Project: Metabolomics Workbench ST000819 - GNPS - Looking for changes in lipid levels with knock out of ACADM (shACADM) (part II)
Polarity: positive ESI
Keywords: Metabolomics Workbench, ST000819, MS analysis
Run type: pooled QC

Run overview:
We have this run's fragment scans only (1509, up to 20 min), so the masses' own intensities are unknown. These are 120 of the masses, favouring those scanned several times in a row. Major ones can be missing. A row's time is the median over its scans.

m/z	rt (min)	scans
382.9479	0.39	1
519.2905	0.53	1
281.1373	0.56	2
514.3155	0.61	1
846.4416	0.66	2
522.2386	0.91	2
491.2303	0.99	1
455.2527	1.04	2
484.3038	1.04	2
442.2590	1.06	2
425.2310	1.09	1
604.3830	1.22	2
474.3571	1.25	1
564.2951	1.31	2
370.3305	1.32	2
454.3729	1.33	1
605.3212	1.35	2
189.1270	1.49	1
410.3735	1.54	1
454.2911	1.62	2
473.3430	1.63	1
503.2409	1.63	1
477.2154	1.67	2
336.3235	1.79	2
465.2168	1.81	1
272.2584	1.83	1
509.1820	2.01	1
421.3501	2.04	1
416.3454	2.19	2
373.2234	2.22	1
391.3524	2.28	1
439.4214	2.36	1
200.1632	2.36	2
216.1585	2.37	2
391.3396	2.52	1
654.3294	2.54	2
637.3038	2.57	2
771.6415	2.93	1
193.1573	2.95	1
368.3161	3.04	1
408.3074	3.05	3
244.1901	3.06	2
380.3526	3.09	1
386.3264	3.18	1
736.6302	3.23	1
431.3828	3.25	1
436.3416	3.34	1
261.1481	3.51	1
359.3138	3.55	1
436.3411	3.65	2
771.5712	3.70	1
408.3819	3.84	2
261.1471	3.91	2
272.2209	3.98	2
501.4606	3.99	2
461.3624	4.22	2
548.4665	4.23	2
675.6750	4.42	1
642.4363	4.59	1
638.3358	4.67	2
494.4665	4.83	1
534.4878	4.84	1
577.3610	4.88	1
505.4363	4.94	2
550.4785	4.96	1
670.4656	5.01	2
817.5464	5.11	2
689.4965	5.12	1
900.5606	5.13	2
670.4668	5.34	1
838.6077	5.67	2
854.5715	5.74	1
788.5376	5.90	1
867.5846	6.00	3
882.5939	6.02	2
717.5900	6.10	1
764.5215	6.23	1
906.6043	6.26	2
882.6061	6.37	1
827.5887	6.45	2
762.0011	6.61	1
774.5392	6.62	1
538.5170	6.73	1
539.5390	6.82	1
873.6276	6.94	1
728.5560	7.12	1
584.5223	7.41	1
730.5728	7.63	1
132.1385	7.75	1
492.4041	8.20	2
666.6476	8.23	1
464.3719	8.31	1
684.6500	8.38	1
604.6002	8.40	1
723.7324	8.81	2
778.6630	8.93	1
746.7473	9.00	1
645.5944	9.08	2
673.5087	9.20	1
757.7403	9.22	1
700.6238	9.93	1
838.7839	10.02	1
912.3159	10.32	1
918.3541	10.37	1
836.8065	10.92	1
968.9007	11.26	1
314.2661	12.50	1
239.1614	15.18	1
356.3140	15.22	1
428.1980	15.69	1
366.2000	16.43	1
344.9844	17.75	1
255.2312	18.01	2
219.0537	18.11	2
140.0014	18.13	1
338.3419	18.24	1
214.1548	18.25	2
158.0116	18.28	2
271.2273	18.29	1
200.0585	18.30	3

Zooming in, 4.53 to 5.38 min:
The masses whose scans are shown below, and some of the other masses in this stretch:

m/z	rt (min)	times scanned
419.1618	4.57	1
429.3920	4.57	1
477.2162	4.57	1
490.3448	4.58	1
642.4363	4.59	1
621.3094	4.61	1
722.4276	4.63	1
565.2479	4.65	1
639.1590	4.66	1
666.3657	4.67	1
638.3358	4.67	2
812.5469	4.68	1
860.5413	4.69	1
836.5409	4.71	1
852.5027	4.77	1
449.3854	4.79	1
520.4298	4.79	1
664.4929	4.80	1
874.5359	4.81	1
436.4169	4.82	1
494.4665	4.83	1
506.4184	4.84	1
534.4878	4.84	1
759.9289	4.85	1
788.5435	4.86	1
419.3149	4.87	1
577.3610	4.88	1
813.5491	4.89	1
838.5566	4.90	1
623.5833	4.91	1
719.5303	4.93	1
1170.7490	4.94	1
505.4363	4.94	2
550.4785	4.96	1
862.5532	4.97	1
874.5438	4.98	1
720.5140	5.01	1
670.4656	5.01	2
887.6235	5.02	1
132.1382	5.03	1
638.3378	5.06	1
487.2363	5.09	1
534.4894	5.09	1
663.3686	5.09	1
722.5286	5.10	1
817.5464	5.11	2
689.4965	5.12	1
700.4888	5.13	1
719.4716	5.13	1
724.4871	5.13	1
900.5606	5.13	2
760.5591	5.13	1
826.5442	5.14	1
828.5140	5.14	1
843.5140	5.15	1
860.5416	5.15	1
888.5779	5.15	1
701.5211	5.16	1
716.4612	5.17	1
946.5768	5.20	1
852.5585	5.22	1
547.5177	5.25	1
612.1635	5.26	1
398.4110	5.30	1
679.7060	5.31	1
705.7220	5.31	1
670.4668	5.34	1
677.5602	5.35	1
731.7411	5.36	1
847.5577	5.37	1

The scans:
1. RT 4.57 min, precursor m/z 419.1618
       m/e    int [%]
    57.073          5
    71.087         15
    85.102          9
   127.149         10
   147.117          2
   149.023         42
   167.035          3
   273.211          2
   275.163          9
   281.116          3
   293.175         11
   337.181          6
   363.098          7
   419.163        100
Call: Ranked ion formulas (unconfirmed): C21H27N2O5S+, score 0.15. Losses from the precursor: C4H8 to 363.098. Small ions: 147.117 C11H15+, 127.149 C9H19+, 71.087 C5H11+.

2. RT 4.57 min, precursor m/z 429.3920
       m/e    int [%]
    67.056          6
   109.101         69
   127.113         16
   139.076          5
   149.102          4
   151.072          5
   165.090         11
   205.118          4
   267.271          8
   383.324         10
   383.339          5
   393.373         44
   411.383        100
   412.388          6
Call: Ion C26H53O4+, likely [M+H]+ of C26H52O4; structure open. (p = 0.97).
Peak formulas, by exact mass:
411.383 C26H51O3+
393.373 C26H49O2+
139.076 C8H11O2+
127.113 C8H15O+
109.101 C8H13+

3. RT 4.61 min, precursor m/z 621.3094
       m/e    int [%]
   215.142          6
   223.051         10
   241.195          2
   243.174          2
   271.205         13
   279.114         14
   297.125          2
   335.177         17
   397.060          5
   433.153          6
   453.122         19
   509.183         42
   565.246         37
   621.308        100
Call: Ion C33H51O7P2+, likely [M+H]+ of C33H50O7P2; structure open. (p = 0.96). Likely class: Benzene and substituted derivatives.
Peak formulas, by exact mass:
621.308 C33H51O7P2+ precursor
565.246 C29H43O7P2+
509.183 C25H35O7P2+
453.122 C21H27O7P2+
433.153 C19H31O7P2+
397.060 C17H19O7P2+
271.205 C19H27O+
243.174 C17H23O+
241.195 C18H25+
215.142 C15H19O+

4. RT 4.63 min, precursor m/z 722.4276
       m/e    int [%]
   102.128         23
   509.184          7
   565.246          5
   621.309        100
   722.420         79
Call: Ranked ion formulas (unconfirmed): C35H64NO14+, score 0.09. Small ions: 102.128 C6H16N+.

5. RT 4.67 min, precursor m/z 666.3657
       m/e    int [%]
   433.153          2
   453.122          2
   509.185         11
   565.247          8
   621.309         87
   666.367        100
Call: Ranked ion formulas (unconfirmed): C31H56NO14+, score 0.17. Losses from the precursor: C2H7N to 621.309.

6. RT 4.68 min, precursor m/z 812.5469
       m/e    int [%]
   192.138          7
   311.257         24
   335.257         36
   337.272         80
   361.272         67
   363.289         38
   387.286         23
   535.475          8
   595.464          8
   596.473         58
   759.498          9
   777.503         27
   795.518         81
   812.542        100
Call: Ion C44H79NO10P+, likely [M+NH4]+ of C44H75O10P; structure open. (p = 0.87). Likely class: Glycerophospholipids.
Peak formulas, by exact mass:
812.542 C44H79NO10P+ precursor
795.518 C44H76O10P+
777.503 C44H74O9P+
759.498 C44H72O8P+
387.286 C25H39O3+
363.289 C23H39O3+
361.272 C23H37O3+
337.272 C21H37O3+
335.257 C21H35O3+
311.257 C19H35O3+
192.138 C12H18NO+

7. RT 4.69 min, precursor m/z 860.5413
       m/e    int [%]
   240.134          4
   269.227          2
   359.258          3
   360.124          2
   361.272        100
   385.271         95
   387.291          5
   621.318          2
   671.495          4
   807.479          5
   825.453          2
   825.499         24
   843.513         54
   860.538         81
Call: Best ion formula, uncertain: C48H79NO10P+.
Peak formulas, by exact mass:
860.538 C48H79NO10P+ precursor
843.513 C48H76O10P+
825.499 C48H74O9P+
387.291 C25H39O3+
361.272 C23H37O3+

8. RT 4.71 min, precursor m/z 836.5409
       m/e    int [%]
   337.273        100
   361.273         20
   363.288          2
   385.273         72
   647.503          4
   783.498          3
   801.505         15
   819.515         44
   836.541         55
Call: Ion C46H79NO10P+, likely [M+NH4]+ of C46H75O10P; structure open. (p = 0.99). Likely class: Glycerophospholipids.
Peak formulas, by exact mass:
836.541 C46H79NO10P+ precursor
819.515 C46H76O10P+
801.505 C46H74O9P+
361.273 C23H37O3+
337.273 C21H37O3+

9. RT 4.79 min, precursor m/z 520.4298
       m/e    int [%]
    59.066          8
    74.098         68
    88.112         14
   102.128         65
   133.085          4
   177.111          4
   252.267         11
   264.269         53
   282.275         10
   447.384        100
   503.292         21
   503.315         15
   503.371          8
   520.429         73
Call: Small ions: 102.128 C6H16N+, 88.112 C5H14N+, 74.098 C4H12N+.

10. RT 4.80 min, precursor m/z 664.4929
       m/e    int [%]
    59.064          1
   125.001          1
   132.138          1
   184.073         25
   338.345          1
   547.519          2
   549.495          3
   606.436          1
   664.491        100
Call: Lipid: PC 27:0 (C35H70NO8P, [M+H]+).
Peak formulas, by exact mass:
664.491 C35H71NO8P+ precursor
549.495 C32H70O4P+
184.073 C5H15NO4P+

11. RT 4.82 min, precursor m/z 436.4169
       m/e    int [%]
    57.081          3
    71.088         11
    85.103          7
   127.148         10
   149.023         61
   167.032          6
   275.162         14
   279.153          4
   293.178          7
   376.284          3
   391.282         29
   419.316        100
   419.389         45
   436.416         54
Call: Losses from the precursor: NH3 to 419.389. Small ions: 127.148 C9H19+.

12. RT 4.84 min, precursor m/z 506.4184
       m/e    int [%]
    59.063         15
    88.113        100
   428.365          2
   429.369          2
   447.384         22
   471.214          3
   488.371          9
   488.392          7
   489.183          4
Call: Ranked ion formulas (unconfirmed): C31H56NO4+, score 0.43. Small ions: 88.113 C5H14N+.

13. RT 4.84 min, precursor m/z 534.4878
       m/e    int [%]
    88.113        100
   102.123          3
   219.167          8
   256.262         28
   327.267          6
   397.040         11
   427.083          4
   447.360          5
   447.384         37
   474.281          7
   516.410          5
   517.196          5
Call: Best ion formula, uncertain: C34H64NO3+. (p = 0.66).
Peak formulas, by exact mass:
447.384 C29H51O3+
256.262 C16H34NO+

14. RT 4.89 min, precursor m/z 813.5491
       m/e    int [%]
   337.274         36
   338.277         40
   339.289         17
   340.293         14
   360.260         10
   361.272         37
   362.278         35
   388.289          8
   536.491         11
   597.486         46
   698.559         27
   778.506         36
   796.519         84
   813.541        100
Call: Best ion formula, uncertain: C44H79NO10P+. The selected precursor is its M+1 isotope peak. (p = 0.71)

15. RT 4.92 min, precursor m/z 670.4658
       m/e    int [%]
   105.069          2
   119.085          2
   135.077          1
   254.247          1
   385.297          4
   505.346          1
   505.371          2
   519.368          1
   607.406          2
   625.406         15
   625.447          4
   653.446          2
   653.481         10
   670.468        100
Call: Losses from the precursor: CH3NO to 625.447, C2H7N to 625.406.

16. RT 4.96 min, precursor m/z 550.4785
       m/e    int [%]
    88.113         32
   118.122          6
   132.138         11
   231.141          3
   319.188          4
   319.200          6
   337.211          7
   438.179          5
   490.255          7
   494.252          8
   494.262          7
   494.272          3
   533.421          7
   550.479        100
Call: Small ions: 132.138 C7H18NO+, 118.122 C6H16NO+, 88.113 C5H14N+.

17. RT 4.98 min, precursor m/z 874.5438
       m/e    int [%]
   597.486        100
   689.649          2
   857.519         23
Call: [M+NH4]+ of PI 36:5, C45H77O13P (rule-based lipid annotation). Only the total of carbons and double bonds is known.
Peak formulas, by exact mass:
857.519 C45H78O13P+

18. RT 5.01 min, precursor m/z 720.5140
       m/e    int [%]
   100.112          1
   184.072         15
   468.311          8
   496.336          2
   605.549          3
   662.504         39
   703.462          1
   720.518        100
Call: Ranked ion formulas (unconfirmed): C36H76NNaO9P+, score 0.09.

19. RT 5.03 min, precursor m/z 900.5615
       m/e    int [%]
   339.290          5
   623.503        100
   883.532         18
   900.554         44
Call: phosphatidylinositol; PI 38:6; C47H79O13P; [M+NH4]+. Sum composition; the individual chains are not resolved.
Peak formulas, by exact mass:
900.554 C47H83NO13P+ precursor
883.532 C47H80O13P+
339.290 C21H39O3+

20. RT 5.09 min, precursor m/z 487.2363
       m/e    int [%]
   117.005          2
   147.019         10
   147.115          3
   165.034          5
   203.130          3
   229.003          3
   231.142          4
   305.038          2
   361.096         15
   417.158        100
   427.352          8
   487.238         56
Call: Ion C24H41O6P2+, likely [M+H]+ of C24H40O6P2; structure open. (p = 0.77).
Candidates for C24H40O6P2 [M+H]+, with the chance of each:
CC(C)(C)COP1OCC2(CO1)COP(Oc1ccc(C(C)(C)C)cc1C(C)(C)C)OC2 (in silico): 0.20
not listed: 0.80
Peak formulas, by exact mass:
487.238 C24H41O6P2+ precursor
417.158 C19H31O6P2+
361.096 C15H23O6P2+

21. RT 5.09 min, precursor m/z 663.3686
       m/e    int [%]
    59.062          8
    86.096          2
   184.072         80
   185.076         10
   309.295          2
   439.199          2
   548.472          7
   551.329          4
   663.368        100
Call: Best ion formula, uncertain: C35H57N2O6P2+. Another ion of the same compound would help confirm this.

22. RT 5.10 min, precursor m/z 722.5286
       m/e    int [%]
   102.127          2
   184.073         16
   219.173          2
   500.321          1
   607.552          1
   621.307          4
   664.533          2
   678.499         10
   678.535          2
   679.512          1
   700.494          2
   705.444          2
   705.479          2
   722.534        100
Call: Losses from the precursor: CO2 to 678.535. Small ions: 102.127 C6H16N+.

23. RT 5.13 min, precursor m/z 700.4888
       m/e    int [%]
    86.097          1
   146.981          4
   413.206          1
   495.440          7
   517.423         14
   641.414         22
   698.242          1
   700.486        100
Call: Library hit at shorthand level: PC 28:0 | C36H72NO8P | [M+Na]+. Only the total of carbons and double bonds is known.
Peak formulas, by exact mass:
700.486 C36H72NNaO8P+ precursor
641.414 C33H63NaO8P+
413.206 C19H35NaO6P+
146.981 C2H5NaO4P+
86.097 C5H12N+

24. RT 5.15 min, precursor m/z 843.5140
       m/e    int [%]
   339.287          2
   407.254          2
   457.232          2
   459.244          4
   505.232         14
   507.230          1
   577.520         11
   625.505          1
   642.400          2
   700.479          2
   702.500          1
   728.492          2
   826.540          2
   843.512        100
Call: Ion C46H77NaO10P+, likely [M+Na]+ of C46H77O10P; structure open. (p = 0.87). Likely class: Glycerophospholipids.
Peak formulas, by exact mass:
843.512 C46H77NaO10P+ precursor
507.230 C21H41NaO10P+

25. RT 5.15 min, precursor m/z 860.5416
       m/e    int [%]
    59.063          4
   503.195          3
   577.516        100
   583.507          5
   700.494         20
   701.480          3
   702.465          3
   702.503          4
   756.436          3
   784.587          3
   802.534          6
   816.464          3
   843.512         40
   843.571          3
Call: Best ion formula, uncertain: C46H80NNaO10P+. Another ion of the same compound would help confirm this. (p = 0.87).
Peak formulas, by exact mass:
843.512 C46H77NaO10P+

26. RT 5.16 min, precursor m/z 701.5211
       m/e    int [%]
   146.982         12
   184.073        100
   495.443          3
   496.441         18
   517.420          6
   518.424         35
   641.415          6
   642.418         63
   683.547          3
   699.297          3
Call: Likely the lipid LPC 30:4 (C38H70NO7P, [M+NH4]+). (p = 0.72).
Peak formulas, by exact mass:
184.073 C5H15NO4P+

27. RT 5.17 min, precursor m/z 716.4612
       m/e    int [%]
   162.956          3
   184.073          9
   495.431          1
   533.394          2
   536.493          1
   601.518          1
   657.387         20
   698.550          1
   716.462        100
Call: Elutes with scan 23, and the two masses fit one molecule, C36H72NO8P, as [M+Na]+ there and [M+K]+ here. Tentatively the lipid PC 28:0 (C36H72NO8P, [M+K]+). (p = 0.62).
Peak formulas, by exact mass:
716.462 C36H72KNO8P+ precursor
657.387 C33H63KO8P+
162.956 C2H5KO4P+

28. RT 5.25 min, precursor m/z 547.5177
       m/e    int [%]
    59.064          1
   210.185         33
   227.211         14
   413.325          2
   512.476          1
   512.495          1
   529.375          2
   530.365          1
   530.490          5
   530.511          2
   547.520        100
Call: Ranked ion formulas (unconfirmed): C35H67N2O2+, score 0.90. If C35H67N2O2+: fragment formulas: 530.490 C35H64NO2+, 227.211 C13H27N2O+, 210.185 C13H24NO+. Losses from the precursor: NH3 to 530.490.

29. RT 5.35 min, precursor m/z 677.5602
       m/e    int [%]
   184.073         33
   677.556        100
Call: Likely the lipid SM 32:0;O2 (C37H77N2O6P, [M+H]+). (p = 0.82).
Peak formulas, by exact mass:
677.556 C37H78N2O6P+ precursor
184.073 C5H15NO4P+

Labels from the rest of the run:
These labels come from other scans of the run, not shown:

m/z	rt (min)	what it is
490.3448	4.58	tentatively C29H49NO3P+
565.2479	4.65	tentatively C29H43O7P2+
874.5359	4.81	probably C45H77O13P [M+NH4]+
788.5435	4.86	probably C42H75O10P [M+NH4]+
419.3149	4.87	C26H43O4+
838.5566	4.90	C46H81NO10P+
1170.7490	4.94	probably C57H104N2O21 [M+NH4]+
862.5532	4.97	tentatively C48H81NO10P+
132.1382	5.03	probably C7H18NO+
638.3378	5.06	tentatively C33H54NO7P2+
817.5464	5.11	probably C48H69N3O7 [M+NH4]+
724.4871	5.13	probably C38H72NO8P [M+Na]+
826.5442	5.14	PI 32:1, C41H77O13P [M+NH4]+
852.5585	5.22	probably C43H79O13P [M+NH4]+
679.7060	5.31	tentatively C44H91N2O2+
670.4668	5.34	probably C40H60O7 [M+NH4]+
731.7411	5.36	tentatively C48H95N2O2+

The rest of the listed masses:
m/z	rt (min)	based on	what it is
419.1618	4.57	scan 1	unknown
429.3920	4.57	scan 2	probably C26H52O4 [M+H]+
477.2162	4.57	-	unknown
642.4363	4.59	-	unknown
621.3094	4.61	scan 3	probably C33H50O7P2 [M+H]+
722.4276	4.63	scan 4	unknown
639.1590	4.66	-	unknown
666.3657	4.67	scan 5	unknown
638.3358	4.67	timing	probably [M+NH4]+ of the molecule that gives 621.3094 (C33H50O7P2)
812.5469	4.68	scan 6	probably C44H75O10P [M+NH4]+
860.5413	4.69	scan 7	tentatively C48H79NO10P+
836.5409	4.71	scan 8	probably C46H75O10P [M+NH4]+
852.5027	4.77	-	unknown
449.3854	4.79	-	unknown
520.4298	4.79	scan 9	unknown
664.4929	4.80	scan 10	PC 27:0, C35H70NO8P [M+H]+
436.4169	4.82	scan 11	unknown
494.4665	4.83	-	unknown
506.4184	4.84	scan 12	unknown
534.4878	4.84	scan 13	tentatively C34H64NO3+
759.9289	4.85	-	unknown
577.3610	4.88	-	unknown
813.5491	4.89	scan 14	perhaps an isotope peak of C44H79NO10P+
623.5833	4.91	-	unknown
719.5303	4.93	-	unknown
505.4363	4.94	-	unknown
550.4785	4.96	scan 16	unknown
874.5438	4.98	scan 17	PI 36:5, C45H77O13P [M+NH4]+
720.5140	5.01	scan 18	unknown
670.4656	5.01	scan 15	unknown
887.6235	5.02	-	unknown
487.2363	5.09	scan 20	probably C24H40O6P2 [M+H]+
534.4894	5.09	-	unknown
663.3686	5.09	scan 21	tentatively C35H57N2O6P2+
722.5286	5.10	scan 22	unknown
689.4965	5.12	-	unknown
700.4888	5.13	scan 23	putatively PC 28:0, C36H72NO8P [M+Na]+
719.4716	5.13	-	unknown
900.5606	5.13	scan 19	PI 38:6, C47H79O13P [M+NH4]+
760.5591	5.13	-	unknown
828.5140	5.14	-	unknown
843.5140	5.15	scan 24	probably C46H77O10P [M+Na]+
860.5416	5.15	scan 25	tentatively C46H80NNaO10P+
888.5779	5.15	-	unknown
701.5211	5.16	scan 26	likely LPC 30:4, C38H70NO7P [M+NH4]+
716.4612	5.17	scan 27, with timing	probably [M+K]+ of the molecule that gives 700.4888 (putatively PC 28:0)
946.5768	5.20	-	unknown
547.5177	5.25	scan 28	unknown
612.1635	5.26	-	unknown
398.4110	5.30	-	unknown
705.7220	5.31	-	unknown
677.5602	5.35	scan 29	likely SM 32:0;O2, C37H77N2O6P [M+H]+
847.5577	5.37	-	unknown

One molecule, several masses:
- At 4.61 min, 2 masses probably come from one molecule, C33H50O7P2: 621.3094 [M+H]+ and 638.3358 [M+NH4]+.
- At 5.13 min, 2 masses probably come from one molecule, putatively PC 28:0 (C36H72NO8P): 700.4888 [M+Na]+ and 716.4612 [M+K]+.